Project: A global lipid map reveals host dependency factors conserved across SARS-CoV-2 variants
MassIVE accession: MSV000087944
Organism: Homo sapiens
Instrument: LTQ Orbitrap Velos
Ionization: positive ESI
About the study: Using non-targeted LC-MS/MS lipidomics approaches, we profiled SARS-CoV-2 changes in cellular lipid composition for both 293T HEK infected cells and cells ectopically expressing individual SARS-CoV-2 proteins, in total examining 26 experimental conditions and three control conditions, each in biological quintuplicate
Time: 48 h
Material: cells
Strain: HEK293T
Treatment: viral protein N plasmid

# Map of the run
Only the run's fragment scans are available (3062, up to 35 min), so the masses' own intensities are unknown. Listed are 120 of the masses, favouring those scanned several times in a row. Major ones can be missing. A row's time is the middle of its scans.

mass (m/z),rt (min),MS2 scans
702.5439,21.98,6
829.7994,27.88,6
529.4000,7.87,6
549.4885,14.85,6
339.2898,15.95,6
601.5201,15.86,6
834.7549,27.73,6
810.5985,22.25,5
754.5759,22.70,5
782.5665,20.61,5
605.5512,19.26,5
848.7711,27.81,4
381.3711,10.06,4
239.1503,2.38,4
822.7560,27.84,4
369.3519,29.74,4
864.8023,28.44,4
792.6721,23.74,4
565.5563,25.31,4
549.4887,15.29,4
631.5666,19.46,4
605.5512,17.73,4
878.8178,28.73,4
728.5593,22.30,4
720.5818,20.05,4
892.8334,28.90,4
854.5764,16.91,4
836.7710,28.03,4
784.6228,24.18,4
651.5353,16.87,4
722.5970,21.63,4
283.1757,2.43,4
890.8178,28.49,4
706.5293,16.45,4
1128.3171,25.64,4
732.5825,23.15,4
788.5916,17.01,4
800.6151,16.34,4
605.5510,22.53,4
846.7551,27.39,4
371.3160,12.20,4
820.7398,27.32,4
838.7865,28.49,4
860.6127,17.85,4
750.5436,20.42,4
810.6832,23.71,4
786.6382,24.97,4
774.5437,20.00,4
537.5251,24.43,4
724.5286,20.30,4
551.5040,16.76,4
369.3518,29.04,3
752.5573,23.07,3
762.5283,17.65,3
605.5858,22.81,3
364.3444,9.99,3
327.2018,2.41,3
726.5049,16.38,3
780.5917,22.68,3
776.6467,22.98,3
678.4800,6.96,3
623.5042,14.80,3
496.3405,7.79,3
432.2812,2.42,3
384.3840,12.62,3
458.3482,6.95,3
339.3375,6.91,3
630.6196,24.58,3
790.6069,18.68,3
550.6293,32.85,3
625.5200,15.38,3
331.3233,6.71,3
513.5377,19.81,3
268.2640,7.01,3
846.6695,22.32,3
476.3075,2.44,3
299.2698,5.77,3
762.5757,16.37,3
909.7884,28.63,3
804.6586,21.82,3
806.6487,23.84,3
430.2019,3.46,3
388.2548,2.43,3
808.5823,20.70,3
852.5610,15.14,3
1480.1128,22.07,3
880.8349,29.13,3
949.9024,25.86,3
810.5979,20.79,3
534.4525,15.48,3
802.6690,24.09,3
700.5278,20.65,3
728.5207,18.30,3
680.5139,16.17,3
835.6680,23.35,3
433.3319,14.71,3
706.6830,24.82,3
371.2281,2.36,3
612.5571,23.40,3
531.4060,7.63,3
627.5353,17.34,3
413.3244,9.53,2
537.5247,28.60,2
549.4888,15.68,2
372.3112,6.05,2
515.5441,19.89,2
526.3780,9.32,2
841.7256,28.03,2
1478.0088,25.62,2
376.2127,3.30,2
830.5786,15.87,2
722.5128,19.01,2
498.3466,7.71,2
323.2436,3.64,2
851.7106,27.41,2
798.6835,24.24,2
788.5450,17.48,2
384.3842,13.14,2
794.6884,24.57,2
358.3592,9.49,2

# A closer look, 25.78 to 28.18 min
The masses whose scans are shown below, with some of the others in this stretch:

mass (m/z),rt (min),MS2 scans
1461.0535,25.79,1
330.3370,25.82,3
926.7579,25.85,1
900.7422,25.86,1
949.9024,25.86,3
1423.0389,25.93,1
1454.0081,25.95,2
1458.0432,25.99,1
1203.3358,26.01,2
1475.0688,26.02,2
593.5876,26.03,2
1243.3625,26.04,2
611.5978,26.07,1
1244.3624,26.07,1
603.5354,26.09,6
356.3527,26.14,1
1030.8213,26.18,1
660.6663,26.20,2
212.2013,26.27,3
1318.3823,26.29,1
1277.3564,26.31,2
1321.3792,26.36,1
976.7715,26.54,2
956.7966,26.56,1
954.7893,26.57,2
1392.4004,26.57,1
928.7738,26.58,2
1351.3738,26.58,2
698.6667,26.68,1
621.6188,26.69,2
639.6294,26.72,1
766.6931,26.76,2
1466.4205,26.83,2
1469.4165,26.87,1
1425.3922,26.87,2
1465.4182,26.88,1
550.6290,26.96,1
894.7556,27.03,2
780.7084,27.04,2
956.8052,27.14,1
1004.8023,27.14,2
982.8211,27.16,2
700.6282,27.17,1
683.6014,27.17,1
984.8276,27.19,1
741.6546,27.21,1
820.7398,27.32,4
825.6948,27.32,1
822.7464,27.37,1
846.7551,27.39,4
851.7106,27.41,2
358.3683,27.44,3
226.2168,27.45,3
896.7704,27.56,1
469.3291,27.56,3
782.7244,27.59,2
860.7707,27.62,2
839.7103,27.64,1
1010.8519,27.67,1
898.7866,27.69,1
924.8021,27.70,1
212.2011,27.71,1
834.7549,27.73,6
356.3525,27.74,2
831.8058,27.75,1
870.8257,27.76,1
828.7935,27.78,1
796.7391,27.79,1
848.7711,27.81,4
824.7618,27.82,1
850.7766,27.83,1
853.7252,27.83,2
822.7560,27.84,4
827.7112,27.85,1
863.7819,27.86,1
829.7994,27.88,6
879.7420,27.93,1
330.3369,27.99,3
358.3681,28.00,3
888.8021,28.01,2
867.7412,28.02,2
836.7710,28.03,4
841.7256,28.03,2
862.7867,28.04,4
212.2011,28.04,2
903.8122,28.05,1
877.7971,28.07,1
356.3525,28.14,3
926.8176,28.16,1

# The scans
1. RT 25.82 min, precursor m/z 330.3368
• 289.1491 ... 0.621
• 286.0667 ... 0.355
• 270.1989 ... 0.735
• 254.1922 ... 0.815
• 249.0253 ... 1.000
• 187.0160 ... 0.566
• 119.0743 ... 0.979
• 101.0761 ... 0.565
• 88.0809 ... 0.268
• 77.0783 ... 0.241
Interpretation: Best ion formula, uncertain: C20H44NO2+. Much of the strong signal is not assigned to this ion.

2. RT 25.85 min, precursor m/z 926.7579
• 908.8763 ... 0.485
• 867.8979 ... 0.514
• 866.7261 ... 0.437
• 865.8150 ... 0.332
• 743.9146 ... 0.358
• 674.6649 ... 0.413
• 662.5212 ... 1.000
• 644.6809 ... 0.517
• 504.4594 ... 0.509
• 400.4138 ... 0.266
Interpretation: Best ion formula, uncertain: C54H105NO8P+. This ion alone may not settle the call.

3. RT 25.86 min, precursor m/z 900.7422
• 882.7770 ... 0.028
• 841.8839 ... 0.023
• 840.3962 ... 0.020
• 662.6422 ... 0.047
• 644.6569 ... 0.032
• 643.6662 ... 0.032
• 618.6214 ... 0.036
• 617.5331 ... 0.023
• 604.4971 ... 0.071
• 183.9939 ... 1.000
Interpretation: Best ion formula, uncertain: C52H103NO8P+. This scan alone may not settle the call.

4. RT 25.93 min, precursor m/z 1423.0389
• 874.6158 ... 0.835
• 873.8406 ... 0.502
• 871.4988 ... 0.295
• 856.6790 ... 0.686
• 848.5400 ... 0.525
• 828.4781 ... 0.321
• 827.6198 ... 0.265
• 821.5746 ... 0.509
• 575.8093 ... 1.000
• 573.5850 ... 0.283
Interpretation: Best ion formula, uncertain: C77H150NO17P2+. Much of the strong signal is not assigned to this ion.

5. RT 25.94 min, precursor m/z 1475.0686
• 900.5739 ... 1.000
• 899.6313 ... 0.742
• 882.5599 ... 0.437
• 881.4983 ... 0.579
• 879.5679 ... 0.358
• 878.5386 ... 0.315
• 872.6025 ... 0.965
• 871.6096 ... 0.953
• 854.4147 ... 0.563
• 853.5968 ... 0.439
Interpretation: Best ion formula, uncertain: C81H154NO17P2+. This scan alone may not settle the call. Much of the strong signal is not assigned to this ion.

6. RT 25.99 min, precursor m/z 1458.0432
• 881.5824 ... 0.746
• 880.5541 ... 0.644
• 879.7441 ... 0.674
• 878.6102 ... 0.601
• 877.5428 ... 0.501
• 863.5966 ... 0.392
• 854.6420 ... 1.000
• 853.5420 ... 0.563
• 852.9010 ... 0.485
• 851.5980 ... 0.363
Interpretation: Best ion formula, uncertain: C81H151O17P2+. This ion alone may not settle the call. Much of the strong signal is not assigned to this ion.

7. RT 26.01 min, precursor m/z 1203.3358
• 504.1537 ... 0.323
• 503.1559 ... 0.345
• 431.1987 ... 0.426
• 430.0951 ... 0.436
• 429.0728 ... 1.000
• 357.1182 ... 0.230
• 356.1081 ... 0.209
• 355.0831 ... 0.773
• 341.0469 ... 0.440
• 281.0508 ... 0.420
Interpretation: Reads as siloxane background ion. This scan alone may not settle the call.

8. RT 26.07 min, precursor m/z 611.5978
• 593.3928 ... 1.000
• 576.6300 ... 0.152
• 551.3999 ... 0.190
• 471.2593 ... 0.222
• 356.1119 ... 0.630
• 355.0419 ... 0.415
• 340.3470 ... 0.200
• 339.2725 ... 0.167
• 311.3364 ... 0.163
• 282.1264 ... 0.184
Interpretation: Composition C39H79O4+; not identified further. This scan alone may not settle the call. Much of the strong signal is not assigned to this ion.

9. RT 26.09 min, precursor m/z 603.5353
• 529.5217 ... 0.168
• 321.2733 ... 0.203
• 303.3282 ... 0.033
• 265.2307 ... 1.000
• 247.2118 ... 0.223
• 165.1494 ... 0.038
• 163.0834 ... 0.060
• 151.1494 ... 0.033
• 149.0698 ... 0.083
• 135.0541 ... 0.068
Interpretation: Best ion formula, uncertain: C39H71O4+. Much of the strong signal is not assigned to this ion.

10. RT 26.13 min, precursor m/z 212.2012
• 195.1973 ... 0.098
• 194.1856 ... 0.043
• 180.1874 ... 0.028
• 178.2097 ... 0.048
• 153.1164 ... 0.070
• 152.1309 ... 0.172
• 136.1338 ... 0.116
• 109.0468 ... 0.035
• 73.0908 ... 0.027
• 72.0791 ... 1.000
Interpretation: Best ion formula, uncertain: C13H26NO+. Much of the strong signal is not assigned to this ion.

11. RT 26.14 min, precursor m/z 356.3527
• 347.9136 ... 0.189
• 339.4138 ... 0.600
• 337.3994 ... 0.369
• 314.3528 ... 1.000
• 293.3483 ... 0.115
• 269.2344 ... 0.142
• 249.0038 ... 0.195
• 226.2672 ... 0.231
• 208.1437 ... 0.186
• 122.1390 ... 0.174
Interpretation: Composition C22H46NO2+; not identified further.

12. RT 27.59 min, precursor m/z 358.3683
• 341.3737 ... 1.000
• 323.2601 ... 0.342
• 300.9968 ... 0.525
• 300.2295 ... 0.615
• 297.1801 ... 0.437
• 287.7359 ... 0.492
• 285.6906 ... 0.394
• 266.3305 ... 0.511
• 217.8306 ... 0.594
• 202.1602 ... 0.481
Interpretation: Best ion formula, uncertain: C22H48NO2+.

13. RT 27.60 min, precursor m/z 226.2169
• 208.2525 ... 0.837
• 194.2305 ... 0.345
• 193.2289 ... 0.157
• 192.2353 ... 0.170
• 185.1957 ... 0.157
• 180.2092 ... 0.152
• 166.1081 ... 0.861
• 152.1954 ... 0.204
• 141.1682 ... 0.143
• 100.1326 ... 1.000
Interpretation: Best ion formula, uncertain: C14H28NO+. This scan alone may not settle the call. Much of the strong signal is not assigned to this ion.

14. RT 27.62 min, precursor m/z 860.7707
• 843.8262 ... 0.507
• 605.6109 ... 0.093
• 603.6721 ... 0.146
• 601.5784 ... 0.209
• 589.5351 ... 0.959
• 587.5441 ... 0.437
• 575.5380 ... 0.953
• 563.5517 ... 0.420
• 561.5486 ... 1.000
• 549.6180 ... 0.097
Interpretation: Composition C54H102NO6+; not identified further. This scan alone may not settle the call.

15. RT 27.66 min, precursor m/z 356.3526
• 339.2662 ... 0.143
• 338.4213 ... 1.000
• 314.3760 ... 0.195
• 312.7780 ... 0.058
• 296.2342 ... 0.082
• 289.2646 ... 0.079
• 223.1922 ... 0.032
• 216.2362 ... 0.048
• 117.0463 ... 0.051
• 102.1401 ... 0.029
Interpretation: Composition C22H46NO2+; not identified further. Much of the strong signal is not assigned to this ion.

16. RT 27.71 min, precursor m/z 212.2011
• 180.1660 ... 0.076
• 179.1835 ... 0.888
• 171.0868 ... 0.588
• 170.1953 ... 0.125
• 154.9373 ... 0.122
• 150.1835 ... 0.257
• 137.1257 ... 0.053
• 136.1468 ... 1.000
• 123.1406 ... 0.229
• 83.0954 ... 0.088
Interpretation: Best ion formula, uncertain: C13H26NO+. Much of the strong signal is not assigned to this ion.

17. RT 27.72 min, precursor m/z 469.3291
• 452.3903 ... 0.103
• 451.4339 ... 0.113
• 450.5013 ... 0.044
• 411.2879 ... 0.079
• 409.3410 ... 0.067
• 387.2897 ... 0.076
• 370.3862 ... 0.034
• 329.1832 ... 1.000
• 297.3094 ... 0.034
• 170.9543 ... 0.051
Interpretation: Best ion formula, uncertain: C28H46NaO4+. This scan alone may not settle the call. Much of the strong signal is not assigned to this ion.

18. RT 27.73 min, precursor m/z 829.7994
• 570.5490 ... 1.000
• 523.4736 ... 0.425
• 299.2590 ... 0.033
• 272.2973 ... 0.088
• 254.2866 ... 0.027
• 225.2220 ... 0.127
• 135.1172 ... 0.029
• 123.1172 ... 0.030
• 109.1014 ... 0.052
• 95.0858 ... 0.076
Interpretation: Small ions: 109.1014 C8H13+, 95.0858 C7H11+.

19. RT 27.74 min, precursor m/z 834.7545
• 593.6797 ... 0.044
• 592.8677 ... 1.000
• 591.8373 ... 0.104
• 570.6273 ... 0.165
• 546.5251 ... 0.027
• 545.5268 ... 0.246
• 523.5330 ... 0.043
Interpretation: Composition C52H100NO6+; not identified further. This scan alone may not settle the call. Much of the strong signal is not assigned to this ion.

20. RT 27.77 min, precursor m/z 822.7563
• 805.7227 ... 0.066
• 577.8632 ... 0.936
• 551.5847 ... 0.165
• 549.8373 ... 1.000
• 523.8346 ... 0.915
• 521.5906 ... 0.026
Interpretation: Best ion formula, uncertain: C51H100NO6+. Much of the strong signal is not assigned to this ion.

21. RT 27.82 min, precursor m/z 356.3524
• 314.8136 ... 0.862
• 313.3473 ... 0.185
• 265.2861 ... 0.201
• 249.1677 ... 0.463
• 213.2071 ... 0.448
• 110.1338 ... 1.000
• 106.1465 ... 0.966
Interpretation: Composition C22H46NO2+; not identified further.

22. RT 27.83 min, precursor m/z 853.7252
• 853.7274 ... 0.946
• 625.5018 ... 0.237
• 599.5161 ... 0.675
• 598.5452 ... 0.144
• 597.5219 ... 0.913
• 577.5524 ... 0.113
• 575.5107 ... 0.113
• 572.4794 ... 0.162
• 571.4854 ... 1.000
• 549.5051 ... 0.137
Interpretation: Composition C53H98NaO6+; not identified further. This scan alone may not settle the call.

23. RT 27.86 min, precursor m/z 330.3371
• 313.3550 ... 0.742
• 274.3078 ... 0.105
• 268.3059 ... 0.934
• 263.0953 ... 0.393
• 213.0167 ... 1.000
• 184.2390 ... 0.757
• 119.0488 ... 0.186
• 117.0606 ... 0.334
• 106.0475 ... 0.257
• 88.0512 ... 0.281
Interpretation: Best ion formula, uncertain: C20H44NO2+. Much of the strong signal is not assigned to this ion.

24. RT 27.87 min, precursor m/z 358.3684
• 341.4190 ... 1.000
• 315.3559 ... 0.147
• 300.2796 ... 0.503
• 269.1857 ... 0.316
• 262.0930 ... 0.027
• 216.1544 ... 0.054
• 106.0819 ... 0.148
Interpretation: Best ion formula, uncertain: C22H48NO2+.

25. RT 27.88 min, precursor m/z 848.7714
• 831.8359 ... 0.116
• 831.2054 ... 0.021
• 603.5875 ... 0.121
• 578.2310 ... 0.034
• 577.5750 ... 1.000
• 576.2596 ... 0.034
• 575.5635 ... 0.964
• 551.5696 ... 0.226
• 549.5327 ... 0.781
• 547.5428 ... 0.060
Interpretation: Best ion formula, uncertain: C53H102NO6+. This scan alone may not settle the call.

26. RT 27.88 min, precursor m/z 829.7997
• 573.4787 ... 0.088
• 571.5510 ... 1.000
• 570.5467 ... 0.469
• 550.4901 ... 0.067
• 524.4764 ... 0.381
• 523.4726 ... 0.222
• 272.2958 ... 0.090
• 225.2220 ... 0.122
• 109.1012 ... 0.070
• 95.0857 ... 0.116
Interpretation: Small ions: 109.1012 C8H13+, 95.0857 C7H11+.

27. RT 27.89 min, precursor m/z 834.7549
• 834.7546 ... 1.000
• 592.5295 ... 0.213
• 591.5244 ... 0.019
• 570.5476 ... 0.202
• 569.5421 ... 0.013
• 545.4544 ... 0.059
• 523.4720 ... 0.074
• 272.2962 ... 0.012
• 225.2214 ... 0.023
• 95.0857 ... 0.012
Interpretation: Best ion formula, uncertain: C52H100NO6+. This scan alone may not settle the call.
Peak assignments:
- 95.0857 C7H11+
- 225.2214 C15H29O+
- 523.4720 C33H63O4+
- 570.5476 C35H72NO4+
- 592.5295 C37H70NO4+
- 834.7546 C52H100NO6+ precursor

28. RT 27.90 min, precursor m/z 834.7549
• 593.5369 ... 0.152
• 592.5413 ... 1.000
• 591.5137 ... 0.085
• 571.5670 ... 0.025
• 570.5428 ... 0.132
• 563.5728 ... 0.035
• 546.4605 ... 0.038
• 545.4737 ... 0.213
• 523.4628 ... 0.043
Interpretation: Best ion formula, uncertain: C52H100NO6+.

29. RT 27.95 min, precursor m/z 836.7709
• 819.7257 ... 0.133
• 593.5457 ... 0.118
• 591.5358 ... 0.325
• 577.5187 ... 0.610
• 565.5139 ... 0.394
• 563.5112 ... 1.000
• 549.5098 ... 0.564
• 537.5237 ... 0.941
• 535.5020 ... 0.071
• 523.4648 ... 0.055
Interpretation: Best ion formula, uncertain: C52H102NO6+. This scan alone may not settle the call.

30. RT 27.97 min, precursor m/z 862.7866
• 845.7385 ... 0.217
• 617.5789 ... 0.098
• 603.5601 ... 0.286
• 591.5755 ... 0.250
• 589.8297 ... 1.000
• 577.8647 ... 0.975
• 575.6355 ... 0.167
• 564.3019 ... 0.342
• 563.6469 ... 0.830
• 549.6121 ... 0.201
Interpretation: Best ion formula, uncertain: C54H104NO6+. Much of the strong signal is not assigned to this ion.

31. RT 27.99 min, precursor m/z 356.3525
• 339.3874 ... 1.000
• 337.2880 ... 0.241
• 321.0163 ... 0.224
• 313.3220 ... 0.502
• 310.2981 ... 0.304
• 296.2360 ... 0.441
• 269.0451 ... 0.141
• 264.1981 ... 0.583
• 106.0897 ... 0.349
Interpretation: Best ion formula, uncertain: C22H46NO2+. Much of the strong signal is not assigned to this ion.

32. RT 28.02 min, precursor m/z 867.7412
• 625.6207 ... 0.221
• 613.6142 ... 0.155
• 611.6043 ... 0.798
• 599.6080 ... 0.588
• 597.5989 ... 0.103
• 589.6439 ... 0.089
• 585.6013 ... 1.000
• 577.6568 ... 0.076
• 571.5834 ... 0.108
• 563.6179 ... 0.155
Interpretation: Composition C54H100NaO6+; not identified further. This scan alone may not settle the call.

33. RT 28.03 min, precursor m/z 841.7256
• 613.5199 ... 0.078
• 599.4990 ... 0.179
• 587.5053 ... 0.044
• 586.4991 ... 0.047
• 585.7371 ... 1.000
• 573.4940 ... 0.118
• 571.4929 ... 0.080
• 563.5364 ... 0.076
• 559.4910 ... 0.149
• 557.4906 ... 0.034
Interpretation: Composition C52H98NaO6+; not identified further. This scan alone may not settle the call. Much of the strong signal is not assigned to this ion.

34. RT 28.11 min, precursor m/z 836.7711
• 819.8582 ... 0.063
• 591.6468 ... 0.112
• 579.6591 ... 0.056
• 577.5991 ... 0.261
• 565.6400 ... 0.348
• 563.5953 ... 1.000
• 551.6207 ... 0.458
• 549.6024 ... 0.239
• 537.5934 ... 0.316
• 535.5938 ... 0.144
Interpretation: Best ion formula, uncertain: C52H102NO6+.

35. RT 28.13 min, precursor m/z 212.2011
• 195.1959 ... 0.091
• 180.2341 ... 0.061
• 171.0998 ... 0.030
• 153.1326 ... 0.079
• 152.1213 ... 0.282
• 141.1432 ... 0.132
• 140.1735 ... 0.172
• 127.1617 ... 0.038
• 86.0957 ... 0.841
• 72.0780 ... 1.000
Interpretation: C13H26NO+; most likely C13H25NO as [M+H]+. No structure assigned. Much of the strong signal is not assigned to this ion.

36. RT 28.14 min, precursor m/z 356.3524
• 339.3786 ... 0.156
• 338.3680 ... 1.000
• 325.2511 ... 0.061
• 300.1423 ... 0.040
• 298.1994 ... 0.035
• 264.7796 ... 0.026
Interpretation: Composition C22H46NO2+; not identified further. Much of the strong signal is not assigned to this ion.

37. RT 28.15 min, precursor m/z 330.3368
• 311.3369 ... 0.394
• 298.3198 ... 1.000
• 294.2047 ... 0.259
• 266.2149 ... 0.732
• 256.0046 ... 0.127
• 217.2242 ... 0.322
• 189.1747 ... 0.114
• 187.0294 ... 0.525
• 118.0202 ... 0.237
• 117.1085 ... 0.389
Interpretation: Best ion formula, uncertain: C20H44NO2+. Much of the strong signal is not assigned to this ion.

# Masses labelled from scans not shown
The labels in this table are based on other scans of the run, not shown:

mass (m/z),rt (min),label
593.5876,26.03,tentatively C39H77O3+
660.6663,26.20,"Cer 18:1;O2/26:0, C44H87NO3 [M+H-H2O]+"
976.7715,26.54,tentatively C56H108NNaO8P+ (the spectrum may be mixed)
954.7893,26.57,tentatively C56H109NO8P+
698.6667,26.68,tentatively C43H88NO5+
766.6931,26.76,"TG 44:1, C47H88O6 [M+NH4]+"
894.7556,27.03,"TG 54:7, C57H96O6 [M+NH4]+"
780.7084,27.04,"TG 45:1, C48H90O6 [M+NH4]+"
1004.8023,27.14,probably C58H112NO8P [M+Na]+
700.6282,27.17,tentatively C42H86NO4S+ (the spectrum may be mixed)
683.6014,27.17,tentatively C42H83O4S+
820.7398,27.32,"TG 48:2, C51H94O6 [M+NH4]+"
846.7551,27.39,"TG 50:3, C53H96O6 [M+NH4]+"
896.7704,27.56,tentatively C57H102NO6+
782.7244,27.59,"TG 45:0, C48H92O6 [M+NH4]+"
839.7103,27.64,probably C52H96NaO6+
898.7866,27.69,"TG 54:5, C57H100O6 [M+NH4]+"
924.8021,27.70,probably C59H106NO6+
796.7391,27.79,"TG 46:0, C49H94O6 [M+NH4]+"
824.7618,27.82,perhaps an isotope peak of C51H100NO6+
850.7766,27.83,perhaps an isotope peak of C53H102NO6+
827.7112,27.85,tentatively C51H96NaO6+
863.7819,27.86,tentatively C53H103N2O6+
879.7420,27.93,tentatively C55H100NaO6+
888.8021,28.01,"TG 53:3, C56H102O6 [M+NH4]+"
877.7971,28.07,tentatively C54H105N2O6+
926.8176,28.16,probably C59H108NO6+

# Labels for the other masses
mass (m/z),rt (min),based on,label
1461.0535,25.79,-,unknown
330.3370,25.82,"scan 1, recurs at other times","tentatively C20H44NO2+ (the spectrum may be mixed) (perhaps background, or a peak's tail)"
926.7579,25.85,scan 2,tentatively C54H105NO8P+
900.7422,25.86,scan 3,tentatively C52H103NO8P+
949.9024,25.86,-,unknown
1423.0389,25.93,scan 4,tentatively C77H150NO17P2+ (the spectrum may be mixed)
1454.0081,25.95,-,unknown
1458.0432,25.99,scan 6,tentatively C81H151O17P2+ (the spectrum may be mixed)
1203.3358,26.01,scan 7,probably a siloxane background ion
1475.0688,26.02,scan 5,tentatively C81H154NO17P2+ (the spectrum may be mixed)
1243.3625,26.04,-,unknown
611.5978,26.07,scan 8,probably C39H79O4+ (the spectrum may be mixed)
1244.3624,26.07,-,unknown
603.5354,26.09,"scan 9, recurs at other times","tentatively C39H71O4+ (the spectrum may be mixed) (perhaps background, or a peak's tail)"
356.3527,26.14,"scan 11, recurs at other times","probably C22H46NO2+ (perhaps background, or a peak's tail)"
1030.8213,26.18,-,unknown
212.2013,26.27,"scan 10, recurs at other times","tentatively C13H26NO+ (the spectrum may be mixed) (perhaps background, or a peak's tail)"
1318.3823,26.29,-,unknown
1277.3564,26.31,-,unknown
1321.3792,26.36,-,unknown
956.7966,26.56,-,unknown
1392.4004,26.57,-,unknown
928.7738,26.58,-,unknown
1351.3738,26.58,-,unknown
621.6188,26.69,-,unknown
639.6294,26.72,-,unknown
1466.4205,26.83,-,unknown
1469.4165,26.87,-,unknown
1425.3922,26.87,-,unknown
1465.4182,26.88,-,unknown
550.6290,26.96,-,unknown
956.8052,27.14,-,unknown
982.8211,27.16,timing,probably [M+H]+ of the molecule that gives 1004.8023 (C58H112NO8P)
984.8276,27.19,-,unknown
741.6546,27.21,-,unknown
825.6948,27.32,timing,probably [M+Na]+ of the molecule that gives 820.7398 (TG 48:2)
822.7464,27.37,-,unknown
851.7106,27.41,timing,probably [M+Na]+ of the molecule that gives 846.7551 (TG 50:3)
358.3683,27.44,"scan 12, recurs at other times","tentatively C22H48NO2+ (perhaps background, or a peak's tail)"
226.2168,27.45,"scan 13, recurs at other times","tentatively C14H28NO+ (the spectrum may be mixed) (perhaps background, or a peak's tail)"
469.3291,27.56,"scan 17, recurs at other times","tentatively C28H46NaO4+ (the spectrum may be mixed) (perhaps background, or a peak's tail)"
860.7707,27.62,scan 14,probably C54H102NO6+
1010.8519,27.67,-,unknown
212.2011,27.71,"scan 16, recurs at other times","tentatively C13H26NO+ (the spectrum may be mixed) (perhaps background, or a peak's tail)"
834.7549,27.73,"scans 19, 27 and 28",probably C52H100NO6+ (the spectrum may be mixed)
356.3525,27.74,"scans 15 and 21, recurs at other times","probably C22H46NO2+ (the spectrum may be mixed) (perhaps background, or a peak's tail)"
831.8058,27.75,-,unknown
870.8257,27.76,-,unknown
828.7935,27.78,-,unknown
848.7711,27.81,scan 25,tentatively C53H102NO6+
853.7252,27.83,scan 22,probably C53H98NaO6+
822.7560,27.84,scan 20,tentatively C51H100NO6+ (the spectrum may be mixed)
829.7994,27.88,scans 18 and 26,unknown
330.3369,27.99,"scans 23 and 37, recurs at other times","tentatively C20H44NO2+ (the spectrum may be mixed) (perhaps background, or a peak's tail)"
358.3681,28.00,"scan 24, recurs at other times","tentatively C22H48NO2+ (perhaps background, or a peak's tail)"
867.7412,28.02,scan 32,probably C54H100NaO6+
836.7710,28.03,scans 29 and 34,tentatively C52H102NO6+
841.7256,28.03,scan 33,probably C52H98NaO6+ (the spectrum may be mixed)
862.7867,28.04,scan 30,tentatively C54H104NO6+ (the spectrum may be mixed)
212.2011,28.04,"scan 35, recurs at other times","probably C13H25NO [M+H]+ (the spectrum may be mixed) (perhaps background, or a peak's tail)"
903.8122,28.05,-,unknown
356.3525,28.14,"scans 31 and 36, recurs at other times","tentatively C22H46NO2+ (the spectrum may be mixed) (perhaps background, or a peak's tail)"

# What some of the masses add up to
- At 27.14 min, 2 masses probably come from one molecule, C58H112NO8P: 1004.8023 [M+Na]+ and 982.8211 [M+H]+.
- At 27.32 min, 2 masses probably come from one molecule, TG 48:2 (C51H94O6): 820.7398 [M+NH4]+ and 825.6948 [M+Na]+.
- At 27.39 min, 2 masses probably come from one molecule, TG 50:3 (C53H96O6): 846.7551 [M+NH4]+ and 851.7106 [M+Na]+.